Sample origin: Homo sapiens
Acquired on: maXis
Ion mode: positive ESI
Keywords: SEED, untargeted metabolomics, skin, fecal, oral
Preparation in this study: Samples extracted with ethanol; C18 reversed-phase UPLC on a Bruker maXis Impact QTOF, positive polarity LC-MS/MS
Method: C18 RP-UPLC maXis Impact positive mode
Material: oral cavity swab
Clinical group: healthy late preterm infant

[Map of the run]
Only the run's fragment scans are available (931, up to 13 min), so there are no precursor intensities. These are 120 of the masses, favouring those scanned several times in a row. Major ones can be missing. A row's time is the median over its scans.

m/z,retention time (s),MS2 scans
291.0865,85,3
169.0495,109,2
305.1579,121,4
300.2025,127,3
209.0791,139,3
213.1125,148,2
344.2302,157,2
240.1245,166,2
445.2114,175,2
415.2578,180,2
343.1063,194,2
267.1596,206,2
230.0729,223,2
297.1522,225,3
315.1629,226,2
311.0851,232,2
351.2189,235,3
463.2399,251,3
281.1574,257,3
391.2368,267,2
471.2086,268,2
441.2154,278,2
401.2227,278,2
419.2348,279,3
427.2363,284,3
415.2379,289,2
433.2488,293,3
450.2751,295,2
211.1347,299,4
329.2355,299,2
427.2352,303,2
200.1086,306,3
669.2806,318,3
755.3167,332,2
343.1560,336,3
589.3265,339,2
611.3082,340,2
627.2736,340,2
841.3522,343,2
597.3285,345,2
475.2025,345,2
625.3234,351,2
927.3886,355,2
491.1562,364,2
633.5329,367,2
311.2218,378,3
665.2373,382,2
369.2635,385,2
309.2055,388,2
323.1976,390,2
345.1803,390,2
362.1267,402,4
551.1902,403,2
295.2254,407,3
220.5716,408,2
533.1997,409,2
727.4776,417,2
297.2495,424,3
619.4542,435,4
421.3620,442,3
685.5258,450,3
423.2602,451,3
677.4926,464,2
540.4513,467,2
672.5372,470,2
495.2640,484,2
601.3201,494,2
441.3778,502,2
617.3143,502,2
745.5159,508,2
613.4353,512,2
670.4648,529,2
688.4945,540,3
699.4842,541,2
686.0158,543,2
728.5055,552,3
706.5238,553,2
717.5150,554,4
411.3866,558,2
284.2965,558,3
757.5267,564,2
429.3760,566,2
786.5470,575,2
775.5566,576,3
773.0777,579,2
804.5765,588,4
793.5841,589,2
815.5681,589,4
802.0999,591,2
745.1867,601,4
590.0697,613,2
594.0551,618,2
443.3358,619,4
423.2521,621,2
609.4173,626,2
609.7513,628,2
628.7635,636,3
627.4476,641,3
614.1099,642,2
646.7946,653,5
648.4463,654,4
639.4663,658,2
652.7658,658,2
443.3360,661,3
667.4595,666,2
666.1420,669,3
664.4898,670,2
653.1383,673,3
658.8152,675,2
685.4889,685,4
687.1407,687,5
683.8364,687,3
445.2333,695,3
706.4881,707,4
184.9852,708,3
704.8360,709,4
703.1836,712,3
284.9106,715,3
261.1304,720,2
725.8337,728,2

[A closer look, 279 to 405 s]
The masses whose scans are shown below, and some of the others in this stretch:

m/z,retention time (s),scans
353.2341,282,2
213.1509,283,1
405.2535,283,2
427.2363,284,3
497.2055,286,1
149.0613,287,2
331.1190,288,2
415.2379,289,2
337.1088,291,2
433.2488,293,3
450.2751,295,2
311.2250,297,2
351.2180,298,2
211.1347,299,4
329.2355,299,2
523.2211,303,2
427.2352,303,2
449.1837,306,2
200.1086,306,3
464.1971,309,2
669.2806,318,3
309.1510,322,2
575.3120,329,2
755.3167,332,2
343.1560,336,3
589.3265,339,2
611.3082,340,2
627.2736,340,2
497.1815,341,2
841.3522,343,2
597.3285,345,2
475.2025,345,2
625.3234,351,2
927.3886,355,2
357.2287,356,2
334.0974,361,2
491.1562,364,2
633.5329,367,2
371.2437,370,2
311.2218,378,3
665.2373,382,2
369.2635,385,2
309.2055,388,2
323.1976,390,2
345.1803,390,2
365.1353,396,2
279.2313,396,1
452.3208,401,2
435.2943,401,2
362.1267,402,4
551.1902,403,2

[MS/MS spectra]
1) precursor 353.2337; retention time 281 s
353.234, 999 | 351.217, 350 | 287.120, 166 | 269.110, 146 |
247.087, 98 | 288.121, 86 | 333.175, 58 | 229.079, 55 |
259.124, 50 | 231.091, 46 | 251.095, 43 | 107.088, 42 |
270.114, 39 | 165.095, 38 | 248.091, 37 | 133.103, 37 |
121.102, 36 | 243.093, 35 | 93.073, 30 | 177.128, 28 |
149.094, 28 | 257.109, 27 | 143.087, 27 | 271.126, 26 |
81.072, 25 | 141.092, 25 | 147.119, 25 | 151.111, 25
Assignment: Ion formula probably C20H33O5+. This scan alone may not settle the call.

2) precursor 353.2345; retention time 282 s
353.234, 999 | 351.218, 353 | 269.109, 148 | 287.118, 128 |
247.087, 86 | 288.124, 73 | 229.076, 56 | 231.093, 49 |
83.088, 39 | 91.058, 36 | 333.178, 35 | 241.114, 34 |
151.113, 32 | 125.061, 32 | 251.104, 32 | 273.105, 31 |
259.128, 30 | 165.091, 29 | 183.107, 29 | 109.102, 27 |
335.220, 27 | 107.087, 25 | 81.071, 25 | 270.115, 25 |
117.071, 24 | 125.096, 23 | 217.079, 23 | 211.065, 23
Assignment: Ion formula probably C20H33O5+. This scan alone may not settle the call.

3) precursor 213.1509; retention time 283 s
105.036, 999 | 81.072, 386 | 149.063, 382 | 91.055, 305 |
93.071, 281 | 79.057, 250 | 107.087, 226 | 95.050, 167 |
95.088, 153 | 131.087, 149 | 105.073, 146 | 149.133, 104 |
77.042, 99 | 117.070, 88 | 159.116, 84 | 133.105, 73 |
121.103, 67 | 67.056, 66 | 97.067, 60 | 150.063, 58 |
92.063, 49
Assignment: The ion is C12H21O3+. Some main peaks are unassigned, so the spectrum may be mixed.

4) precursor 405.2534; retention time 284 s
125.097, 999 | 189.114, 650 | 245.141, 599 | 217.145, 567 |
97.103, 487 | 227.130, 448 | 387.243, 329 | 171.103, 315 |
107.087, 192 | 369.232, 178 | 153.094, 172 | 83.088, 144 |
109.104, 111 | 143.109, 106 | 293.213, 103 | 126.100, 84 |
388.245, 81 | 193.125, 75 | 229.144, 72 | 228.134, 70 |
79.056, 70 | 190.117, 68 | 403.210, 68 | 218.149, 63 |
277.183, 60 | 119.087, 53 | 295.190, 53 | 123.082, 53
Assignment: Ion formula probably C20H37O8+.
Peak assignments:
79.056 C6H7+
97.103 C7H13+
107.087 C8H11+
119.087 C9H11+
123.082 C8H11O+
125.097 C8H13O+
171.103 C9H15O3+
189.114 C9H17O4+
217.145 C11H21O4+
227.130 C12H19O4+
229.144 C12H21O4+
245.141 C12H21O5+
277.183 C17H25O3+
293.213 C18H29O3+
295.190 C17H27O4+
369.232 C20H33O6+ loss of 2 H2O
387.243 C20H35O7+ loss of H2O

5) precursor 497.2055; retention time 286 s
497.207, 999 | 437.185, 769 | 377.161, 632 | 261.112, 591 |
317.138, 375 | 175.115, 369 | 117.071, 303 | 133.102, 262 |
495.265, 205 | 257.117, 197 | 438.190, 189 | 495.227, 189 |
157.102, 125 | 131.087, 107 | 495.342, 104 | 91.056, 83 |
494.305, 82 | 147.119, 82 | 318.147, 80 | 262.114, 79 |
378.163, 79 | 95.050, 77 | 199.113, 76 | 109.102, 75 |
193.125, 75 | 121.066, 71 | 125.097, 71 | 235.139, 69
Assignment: Ion formula probably C22H34NaO11+. This scan alone may not settle the call. Estimated probability 0.68.
Peak assignments:
91.056 C7H7+
95.050 C6H7O+
109.102 C8H13+
117.071 C9H9+
121.066 C8H9O+
125.097 C8H13O+
131.087 C10H11+
133.102 C10H13+
147.119 C11H15+
157.102 C12H13+
193.125 C12H17O2+
199.113 C14H15O+
317.138 C16H22NaO5+
437.185 C22H29O9+

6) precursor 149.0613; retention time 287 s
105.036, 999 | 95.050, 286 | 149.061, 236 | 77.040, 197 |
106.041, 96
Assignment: Ion formula probably C9H9O2+. This scan alone may not settle the call. Some main peaks are unassigned, so the spectrum may be mixed.

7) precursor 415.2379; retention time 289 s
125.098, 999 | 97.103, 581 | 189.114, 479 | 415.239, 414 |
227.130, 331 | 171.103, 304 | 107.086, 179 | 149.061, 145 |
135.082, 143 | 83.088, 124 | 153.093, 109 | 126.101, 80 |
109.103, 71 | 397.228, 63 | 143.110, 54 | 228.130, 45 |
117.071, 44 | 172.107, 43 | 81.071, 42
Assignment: Ion formula probably C21H35O8+. Estimated probability 0.67.
Peak assignments:
81.071 C6H9+
97.103 C7H13+
107.086 C8H11+
109.103 C8H13+
117.071 C9H9+
125.098 C8H13O+
135.082 C9H11O+
149.061 C9H9O2+
153.093 C9H13O2+
171.103 C9H15O3+
189.114 C9H17O4+
227.130 C12H19O4+

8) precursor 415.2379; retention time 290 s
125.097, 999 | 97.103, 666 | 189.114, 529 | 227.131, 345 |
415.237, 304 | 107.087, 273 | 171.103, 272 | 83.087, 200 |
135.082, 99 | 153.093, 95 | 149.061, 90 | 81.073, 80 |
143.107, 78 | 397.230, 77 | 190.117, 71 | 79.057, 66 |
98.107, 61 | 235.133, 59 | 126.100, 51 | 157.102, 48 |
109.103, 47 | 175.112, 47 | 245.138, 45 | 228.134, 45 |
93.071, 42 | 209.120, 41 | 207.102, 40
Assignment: Ion formula probably C21H35O8+. Estimated probability 0.67.
Peak assignments:
83.087 C6H11+
93.071 C7H9+
97.103 C7H13+
107.087 C8H11+
109.103 C8H13+
125.097 C8H13O+
135.082 C9H11O+
143.107 C8H15O2+
149.061 C9H9O2+
153.093 C9H13O2+
157.102 C12H13+
171.103 C9H15O3+
175.112 C12H15O+
189.114 C9H17O4+
207.102 C12H15O3+
209.120 C12H17O3+
227.131 C12H19O4+
235.133 C14H19O3+
245.138 C12H21O5+
415.237 C21H35O8+ (precursor)

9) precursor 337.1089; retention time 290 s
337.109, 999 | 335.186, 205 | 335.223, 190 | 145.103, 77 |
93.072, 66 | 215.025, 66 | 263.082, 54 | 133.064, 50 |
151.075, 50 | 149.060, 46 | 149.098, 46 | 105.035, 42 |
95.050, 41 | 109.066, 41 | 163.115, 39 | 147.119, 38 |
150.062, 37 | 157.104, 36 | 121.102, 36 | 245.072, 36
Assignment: Ion formula probably C18H18NaO5+. This scan alone may not settle the call.

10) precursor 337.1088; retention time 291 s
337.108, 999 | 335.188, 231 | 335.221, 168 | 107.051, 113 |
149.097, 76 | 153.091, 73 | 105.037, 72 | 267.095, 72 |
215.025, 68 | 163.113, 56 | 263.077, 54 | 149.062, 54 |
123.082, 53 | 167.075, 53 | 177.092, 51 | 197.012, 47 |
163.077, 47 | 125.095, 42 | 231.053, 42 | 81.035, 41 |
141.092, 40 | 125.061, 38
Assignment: Ion formula probably C18H18NaO5+. This scan alone may not settle the call.

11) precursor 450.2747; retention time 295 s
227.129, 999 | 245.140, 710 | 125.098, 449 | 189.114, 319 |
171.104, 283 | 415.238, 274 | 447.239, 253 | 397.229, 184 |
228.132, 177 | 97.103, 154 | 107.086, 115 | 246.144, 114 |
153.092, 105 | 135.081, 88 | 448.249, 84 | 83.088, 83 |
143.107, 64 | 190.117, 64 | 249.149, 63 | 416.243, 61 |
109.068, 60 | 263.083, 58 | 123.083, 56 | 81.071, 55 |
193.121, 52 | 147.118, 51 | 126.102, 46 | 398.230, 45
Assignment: Ion formula probably C21H40NO9+.
Peak assignments:
81.071 C6H9+
97.103 C7H13+
107.086 C8H11+
123.083 C8H11O+
125.098 C8H13O+
135.081 C9H11O+
143.107 C8H15O2+
147.118 C11H15+
153.092 C9H13O2+
171.104 C9H15O3+
189.114 C9H17O4+
193.121 C12H17O2+
227.129 C12H19O4+
245.140 C12H21O5+
415.238 C21H35O8+ loss of H2O + NH3

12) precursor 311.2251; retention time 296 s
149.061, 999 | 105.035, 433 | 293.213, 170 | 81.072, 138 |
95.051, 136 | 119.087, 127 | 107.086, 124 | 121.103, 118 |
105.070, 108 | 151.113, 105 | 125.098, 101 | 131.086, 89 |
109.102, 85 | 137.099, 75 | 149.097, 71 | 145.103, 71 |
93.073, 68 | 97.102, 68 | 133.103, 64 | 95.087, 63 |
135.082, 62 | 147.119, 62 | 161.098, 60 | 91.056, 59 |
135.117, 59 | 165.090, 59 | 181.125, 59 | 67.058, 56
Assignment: Ion formula probably C18H31O4+. This scan alone may not settle the call. Estimated probability 0.64.
Peak assignments:
81.072 C6H9+
95.051 C6H7O+
95.087 C7H11+
97.102 C7H13+
105.035 C7H5O+
105.070 C8H9+
107.086 C8H11+
109.102 C8H13+
119.087 C9H11+
121.103 C9H13+
125.098 C8H13O+
131.086 C10H11+
133.103 C10H13+
135.082 C9H11O+
135.117 C10H15+
145.103 C11H13+
147.119 C11H15+
149.061 C9H9O2+
149.097 C10H13O+
151.113 C10H15O+
161.098 C11H13O+
165.090 C10H13O2+
181.125 C11H17O2+
293.213 C18H29O3+ loss of H2O

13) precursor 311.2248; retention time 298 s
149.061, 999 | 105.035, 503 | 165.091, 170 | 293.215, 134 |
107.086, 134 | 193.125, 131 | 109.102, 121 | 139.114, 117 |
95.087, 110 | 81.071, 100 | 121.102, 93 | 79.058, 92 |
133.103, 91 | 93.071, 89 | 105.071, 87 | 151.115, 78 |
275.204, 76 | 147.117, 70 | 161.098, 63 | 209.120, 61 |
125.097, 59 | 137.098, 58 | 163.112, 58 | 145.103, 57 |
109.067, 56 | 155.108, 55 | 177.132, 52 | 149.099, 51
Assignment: Ion C18H31O4+, likely [M+H]+ of C18H30O4; structure open. Estimated probability 0.84.
Peak assignments:
81.071 C6H9+
93.071 C7H9+
95.087 C7H11+
105.035 C7H5O+
105.071 C8H9+
107.086 C8H11+
109.067 C7H9O+
109.102 C8H13+
121.102 C9H13+
125.097 C8H13O+
133.103 C10H13+
137.098 C9H13O+
139.114 C9H15O+
145.103 C11H13+
147.117 C11H15+
149.061 C9H9O2+
155.108 C9H15O2+
161.098 C11H13O+
163.112 C11H15O+
165.091 C10H13O2+
193.125 C12H17O2+
209.120 C12H17O3+
275.204 C18H27O2+ loss of 2 H2O
293.215 C18H29O3+ loss of H2O

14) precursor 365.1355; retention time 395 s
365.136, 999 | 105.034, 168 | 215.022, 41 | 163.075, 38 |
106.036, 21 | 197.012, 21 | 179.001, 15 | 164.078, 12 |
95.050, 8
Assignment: Tentatively Di(propylene glycol) dibenzoate, CC(COCC(C)OC(=O)c1ccccc1)OC(=O)c1ccccc1 (C20H22O5, [M+Na]+). Estimated probability 0.55. Likely class: Benzene and substituted derivatives.
Peak assignments:
95.050 C6H7O+
105.034 C7H5O+
365.136 C20H22NaO5+ (precursor)
Ranked candidates for C20H22O5 [M+Na]+:
Di(propylene glycol) dibenzoate, CC(COCC(C)OC(=O)c1ccccc1)OC(=O)c1ccccc1 0.55
2-(2-benzoyloxypropoxy)propyl benzoate, CC(COC(=O)c1ccccc1)OCC(C)OC(=O)c1ccccc1 0.16
2-(1-benzoyloxypropan-2-yloxy)propyl benzoate, CC(COC(=O)c1ccccc1)OC(C)COC(=O)c1ccccc1 0.07
other 0.22

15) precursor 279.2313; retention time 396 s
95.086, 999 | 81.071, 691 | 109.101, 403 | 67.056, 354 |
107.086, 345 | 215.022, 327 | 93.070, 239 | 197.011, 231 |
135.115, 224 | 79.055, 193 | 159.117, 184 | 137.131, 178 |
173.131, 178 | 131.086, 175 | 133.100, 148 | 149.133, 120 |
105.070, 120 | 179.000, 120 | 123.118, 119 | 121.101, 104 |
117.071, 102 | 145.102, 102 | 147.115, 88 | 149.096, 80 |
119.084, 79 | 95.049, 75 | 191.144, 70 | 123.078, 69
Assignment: Probably FA 18:3, C18H30O2, as [M+H]+. Estimated probability 0.80.
Peak assignments:
79.055 C6H7+
81.071 C6H9+
93.070 C7H9+
95.049 C6H7O+
95.086 C7H11+
105.070 C8H9+
107.086 C8H11+
109.101 C8H13+
117.071 C9H9+
119.084 C9H11+
121.101 C9H13+
123.118 C9H15+
131.086 C10H11+
133.100 C10H13+
137.131 C10H17+
145.102 C11H13+
149.096 C10H13O+
149.133 C11H17+
191.144 C13H19O+ loss of C5H12O

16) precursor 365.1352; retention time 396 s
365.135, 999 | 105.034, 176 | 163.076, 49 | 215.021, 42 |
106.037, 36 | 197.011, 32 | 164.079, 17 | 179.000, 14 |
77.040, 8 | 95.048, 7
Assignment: Tentatively Di(propylene glycol) dibenzoate, CC(COCC(C)OC(=O)c1ccccc1)OC(=O)c1ccccc1 (C20H22O5, [M+Na]+). Estimated probability 0.55.
Peak assignments:
77.040 C6H5+
105.034 C7H5O+
163.076 C10H11O2+
365.135 C20H22NaO5+ (precursor)
Ranked candidates for C20H22O5 [M+Na]+:
Di(propylene glycol) dibenzoate, CC(COCC(C)OC(=O)c1ccccc1)OC(=O)c1ccccc1 0.55
2-(2-benzoyloxypropoxy)propyl benzoate, CC(COC(=O)c1ccccc1)OCC(C)OC(=O)c1ccccc1 0.16
2-(1-benzoyloxypropan-2-yloxy)propyl benzoate, CC(COC(=O)c1ccccc1)OC(C)COC(=O)c1ccccc1 0.07
other 0.22

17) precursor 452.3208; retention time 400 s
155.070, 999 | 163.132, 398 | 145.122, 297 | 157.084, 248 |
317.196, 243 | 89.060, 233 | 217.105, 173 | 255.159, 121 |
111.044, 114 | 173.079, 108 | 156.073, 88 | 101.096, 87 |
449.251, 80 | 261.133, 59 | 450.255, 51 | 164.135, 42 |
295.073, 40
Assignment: Tentatively Bis[2-(2-butoxyethoxy)ethyl] hexandioate, CCCCOCCOCCOC(=O)CCCCC(=O)OCCOCCOCCCC (C22H42O8, [M+NH4]+). Estimated probability 0.67.
Peak assignments:
89.060 C4H9O2+
101.096 C6H13O+
111.044 C6H7O2+
145.122 C8H17O2+
155.070 C8H11O3+
157.084 C8H13O3+
163.132 C8H19O3+
Ranked candidates for C22H42O8 [M+NH4]+:
Bis[2-(2-butoxyethoxy)ethyl] hexandioate, CCCCOCCOCCOC(=O)CCCCC(=O)OCCOCCOCCCC 0.67
bis[2-[2-(2-methylpropoxy)ethoxy]ethyl] hexanedioate, CC(C)COCCOCCOC(=O)CCCCC(=O)OCCOCCOCC(C)C 0.05
other 0.28

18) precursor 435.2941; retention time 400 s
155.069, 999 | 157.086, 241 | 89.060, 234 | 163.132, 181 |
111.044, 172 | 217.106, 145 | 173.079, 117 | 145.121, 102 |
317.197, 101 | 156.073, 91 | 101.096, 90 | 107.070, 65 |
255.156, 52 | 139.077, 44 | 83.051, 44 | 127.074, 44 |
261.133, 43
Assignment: Appears at about the same time as scan 17, and together they fit one molecule, C22H42O8, as [M+NH4]+ there and [M+H]+ here. [M+H]+ of C22H42O8, probably Bis[2-(2-butoxyethoxy)ethyl] hexandioate, CCCCOCCOCCOC(=O)CCCCC(=O)OCCOCCOCCCC. Estimated probability 0.74.
Peak assignments:
83.051 C5H7O+
89.060 C4H9O2+
101.096 C6H13O+ (*CCOCCCC)
107.070 C4H11O3+
111.044 C6H7O2+
127.074 C7H11O2+
139.077 C8H11O2+
145.121 C8H17O2+ (*CCOCCOCCCC)
155.069 C8H11O3+
157.086 C8H13O3+
163.132 C8H19O3+ (*OCCOCCOCCCC)
217.106 C10H17O5+
261.133 C12H21O6+
317.197 C16H29O6+ (*CCOC(=O)CCCCC(=O)OCCOCCOCCCC)
Ranked candidates for C22H42O8 [M+H]+:
Bis[2-(2-butoxyethoxy)ethyl] hexandioate, CCCCOCCOCCOC(=O)CCCCC(=O)OCCOCCOCCCC 0.74
bis[2-[2-(2-methylpropoxy)ethoxy]ethyl] hexanedioate, CC(C)COCCOCCOC(=O)CCCCC(=O)OCCOCCOCC(C)C 0.05
other 0.21

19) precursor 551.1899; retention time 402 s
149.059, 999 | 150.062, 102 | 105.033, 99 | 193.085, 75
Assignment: The ion is C30H31O10+. This scan alone may not settle the call. Estimated probability 0.92.
Peak assignments:
105.033 C7H5O+
149.059 C9H9O2+
193.085 C11H13O3+

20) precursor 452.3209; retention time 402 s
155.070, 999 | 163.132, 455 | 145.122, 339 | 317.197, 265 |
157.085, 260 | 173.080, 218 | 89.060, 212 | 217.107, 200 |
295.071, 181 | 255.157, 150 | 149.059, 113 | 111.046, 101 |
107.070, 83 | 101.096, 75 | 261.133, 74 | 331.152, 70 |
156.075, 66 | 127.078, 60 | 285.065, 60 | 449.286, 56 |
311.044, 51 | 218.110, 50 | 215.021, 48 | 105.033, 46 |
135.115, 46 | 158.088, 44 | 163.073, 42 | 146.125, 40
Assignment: Appears at about the same time as scan 18, and together they fit one molecule, C22H42O8, as [M+H]+ there and [M+NH4]+ here. [M+NH4]+ of C22H42O8; probably Bis[2-(2-butoxyethoxy)ethyl] hexandioate, CCCCOCCOCCOC(=O)CCCCC(=O)OCCOCCOCCCC or a near isomer. Estimated probability 0.81.
Peak assignments:
89.060 C4H9O2+
101.096 C6H13O+
105.033 C7H5O+
107.070 C4H11O3+
111.046 C6H7O2+
145.122 C8H17O2+
149.059 C9H9O2+
155.070 C8H11O3+
157.085 C8H13O3+
163.132 C8H19O3+
173.080 C8H13O4+
217.107 C10H17O5+
Ranked candidates for C22H42O8 [M+NH4]+:
Bis[2-(2-butoxyethoxy)ethyl] hexandioate, CCCCOCCOCCOC(=O)CCCCC(=O)OCCOCCOCCCC 0.44
bis[2-[2-(2-methylpropoxy)ethoxy]ethyl] hexanedioate, CC(C)COCCOCCOC(=O)CCCCC(=O)OCCOCCOCC(C)C 0.08
bis[2-(2-butoxyethoxy)ethyl] 2-propylpropanedioate, CCCCOCCOCCOC(=O)C(CCC)C(=O)OCCOCCOCCCC 0.04
other 0.44

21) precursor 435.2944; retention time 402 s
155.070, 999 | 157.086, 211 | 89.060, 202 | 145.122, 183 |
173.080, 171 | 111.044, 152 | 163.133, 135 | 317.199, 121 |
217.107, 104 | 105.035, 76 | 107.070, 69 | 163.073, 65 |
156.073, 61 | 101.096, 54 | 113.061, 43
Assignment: Elutes with scan 17, and together they fit one molecule, C22H42O8, as [M+NH4]+ there and [M+H]+ here. [M+H]+ of C22H42O8, probably Bis[2-(2-butoxyethoxy)ethyl] hexandioate, CCCCOCCOCCOC(=O)CCCCC(=O)OCCOCCOCCCC. Estimated probability 0.74.
Peak assignments:
89.060 C4H9O2+
101.096 C6H13O+ (*CCOCCCC)
105.035 C7H5O+
107.070 C4H11O3+
111.044 C6H7O2+
113.061 C6H9O2+
145.122 C8H17O2+ (*CCOCCOCCCC)
155.070 C8H11O3+
157.086 C8H13O3+
163.133 C8H19O3+ (*OCCOCCOCCCC)
173.080 C8H13O4+
217.107 C10H17O5+
317.199 C16H29O6+ (*CCOC(=O)CCCCC(=O)OCCOCCOCCCC)
Ranked candidates for C22H42O8 [M+H]+:
Bis[2-(2-butoxyethoxy)ethyl] hexandioate, CCCCOCCOCCOC(=O)CCCCC(=O)OCCOCCOCCCC 0.74
bis[2-[2-(2-methylpropoxy)ethoxy]ethyl] hexanedioate, CC(C)COCCOCCOC(=O)CCCCC(=O)OCCOCCOCC(C)C 0.05
other 0.21

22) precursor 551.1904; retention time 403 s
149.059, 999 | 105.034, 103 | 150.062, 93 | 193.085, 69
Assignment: Ion formula probably C30H31O10+. This scan alone may not settle the call. Estimated probability 0.80.
Peak assignments:
105.034 C7H5O+
149.059 C9H9O2+
193.085 C11H13O3+

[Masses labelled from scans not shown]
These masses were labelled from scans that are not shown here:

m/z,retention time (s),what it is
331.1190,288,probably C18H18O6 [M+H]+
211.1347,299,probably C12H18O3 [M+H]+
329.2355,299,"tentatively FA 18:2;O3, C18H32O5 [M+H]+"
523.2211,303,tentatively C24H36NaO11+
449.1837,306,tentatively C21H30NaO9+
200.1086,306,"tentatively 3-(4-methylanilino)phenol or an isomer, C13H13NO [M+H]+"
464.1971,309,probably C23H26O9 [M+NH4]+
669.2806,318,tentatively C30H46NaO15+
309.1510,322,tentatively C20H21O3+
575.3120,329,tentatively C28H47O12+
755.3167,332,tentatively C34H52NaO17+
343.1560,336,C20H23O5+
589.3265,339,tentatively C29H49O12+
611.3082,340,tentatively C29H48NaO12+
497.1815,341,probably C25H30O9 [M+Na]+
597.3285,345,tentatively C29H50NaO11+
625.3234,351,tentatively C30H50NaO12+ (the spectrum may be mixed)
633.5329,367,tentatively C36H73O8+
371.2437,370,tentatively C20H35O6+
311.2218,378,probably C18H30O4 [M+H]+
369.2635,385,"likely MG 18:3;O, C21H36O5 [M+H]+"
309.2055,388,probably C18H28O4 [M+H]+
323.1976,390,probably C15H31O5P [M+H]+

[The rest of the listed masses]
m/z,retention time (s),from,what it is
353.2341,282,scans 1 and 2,tentatively C20H33O5+
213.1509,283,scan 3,probably C12H21O3+ (the spectrum may be mixed)
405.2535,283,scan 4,tentatively C20H37O8+
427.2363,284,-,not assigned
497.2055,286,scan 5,tentatively C22H34NaO11+
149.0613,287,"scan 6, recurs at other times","tentatively C9H9O2+ (the spectrum may be mixed) (perhaps background, or a peak's tail)"
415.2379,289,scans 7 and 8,tentatively C21H35O8+
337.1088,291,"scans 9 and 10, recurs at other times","tentatively C18H18NaO5+ (perhaps background, or a peak's tail)"
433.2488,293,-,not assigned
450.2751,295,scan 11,tentatively C21H40NO9+
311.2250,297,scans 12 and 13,probably C18H30O4 [M+H]+
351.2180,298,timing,probably [M+Na]+ of the molecule that gives 329.2355 (tentatively FA 18:2;O3)
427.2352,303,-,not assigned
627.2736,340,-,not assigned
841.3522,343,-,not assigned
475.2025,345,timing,probably [M+H]+ of the molecule that gives 497.1815 (C25H30O9)
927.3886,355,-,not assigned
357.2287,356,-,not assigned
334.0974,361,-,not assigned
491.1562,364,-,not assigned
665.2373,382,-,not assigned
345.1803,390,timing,probably [M+Na]+ of the molecule that gives 323.1976 (C15H31O5P)
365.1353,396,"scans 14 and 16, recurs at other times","tentatively Di(propylene glycol) dibenzoate, C20H22O5 [M+Na]+, usually a lab contaminant (perhaps background, or a peak's tail)"
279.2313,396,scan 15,"likely FA 18:3, C18H30O2 [M+H]+"
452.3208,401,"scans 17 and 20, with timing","probably [M+NH4]+ of the molecule that gives 435.2943 (likely Bis[2-(2-butoxyethoxy)ethyl] hexandioate), usually a lab contaminant"
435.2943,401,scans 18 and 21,"likely Bis[2-(2-butoxyethoxy)ethyl] hexandioate, C22H42O8 [M+H]+, usually a lab contaminant"
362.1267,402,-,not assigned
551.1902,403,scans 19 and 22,probably C30H31O10+

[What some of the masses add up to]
- At 299 s, 2 masses probably come from one molecule, tentatively FA 18:2;O3 (C18H32O5): 329.2355 [M+H]+ and 351.2180 [M+Na]+.
- At 341 s, 2 masses probably come from one molecule, C25H30O9: 497.1815 [M+Na]+ and 475.2025 [M+H]+.
- At 390 s, 2 masses probably come from one molecule, C15H31O5P: 323.1976 [M+H]+ and 345.1803 [M+Na]+.
- At 401 s, 2 masses probably come from one molecule, likely Bis[2-(2-butoxyethoxy)ethyl] hexandioate (C22H42O8), usually a lab contaminant: 435.2943 [M+H]+ and 452.3208 [M+NH4]+.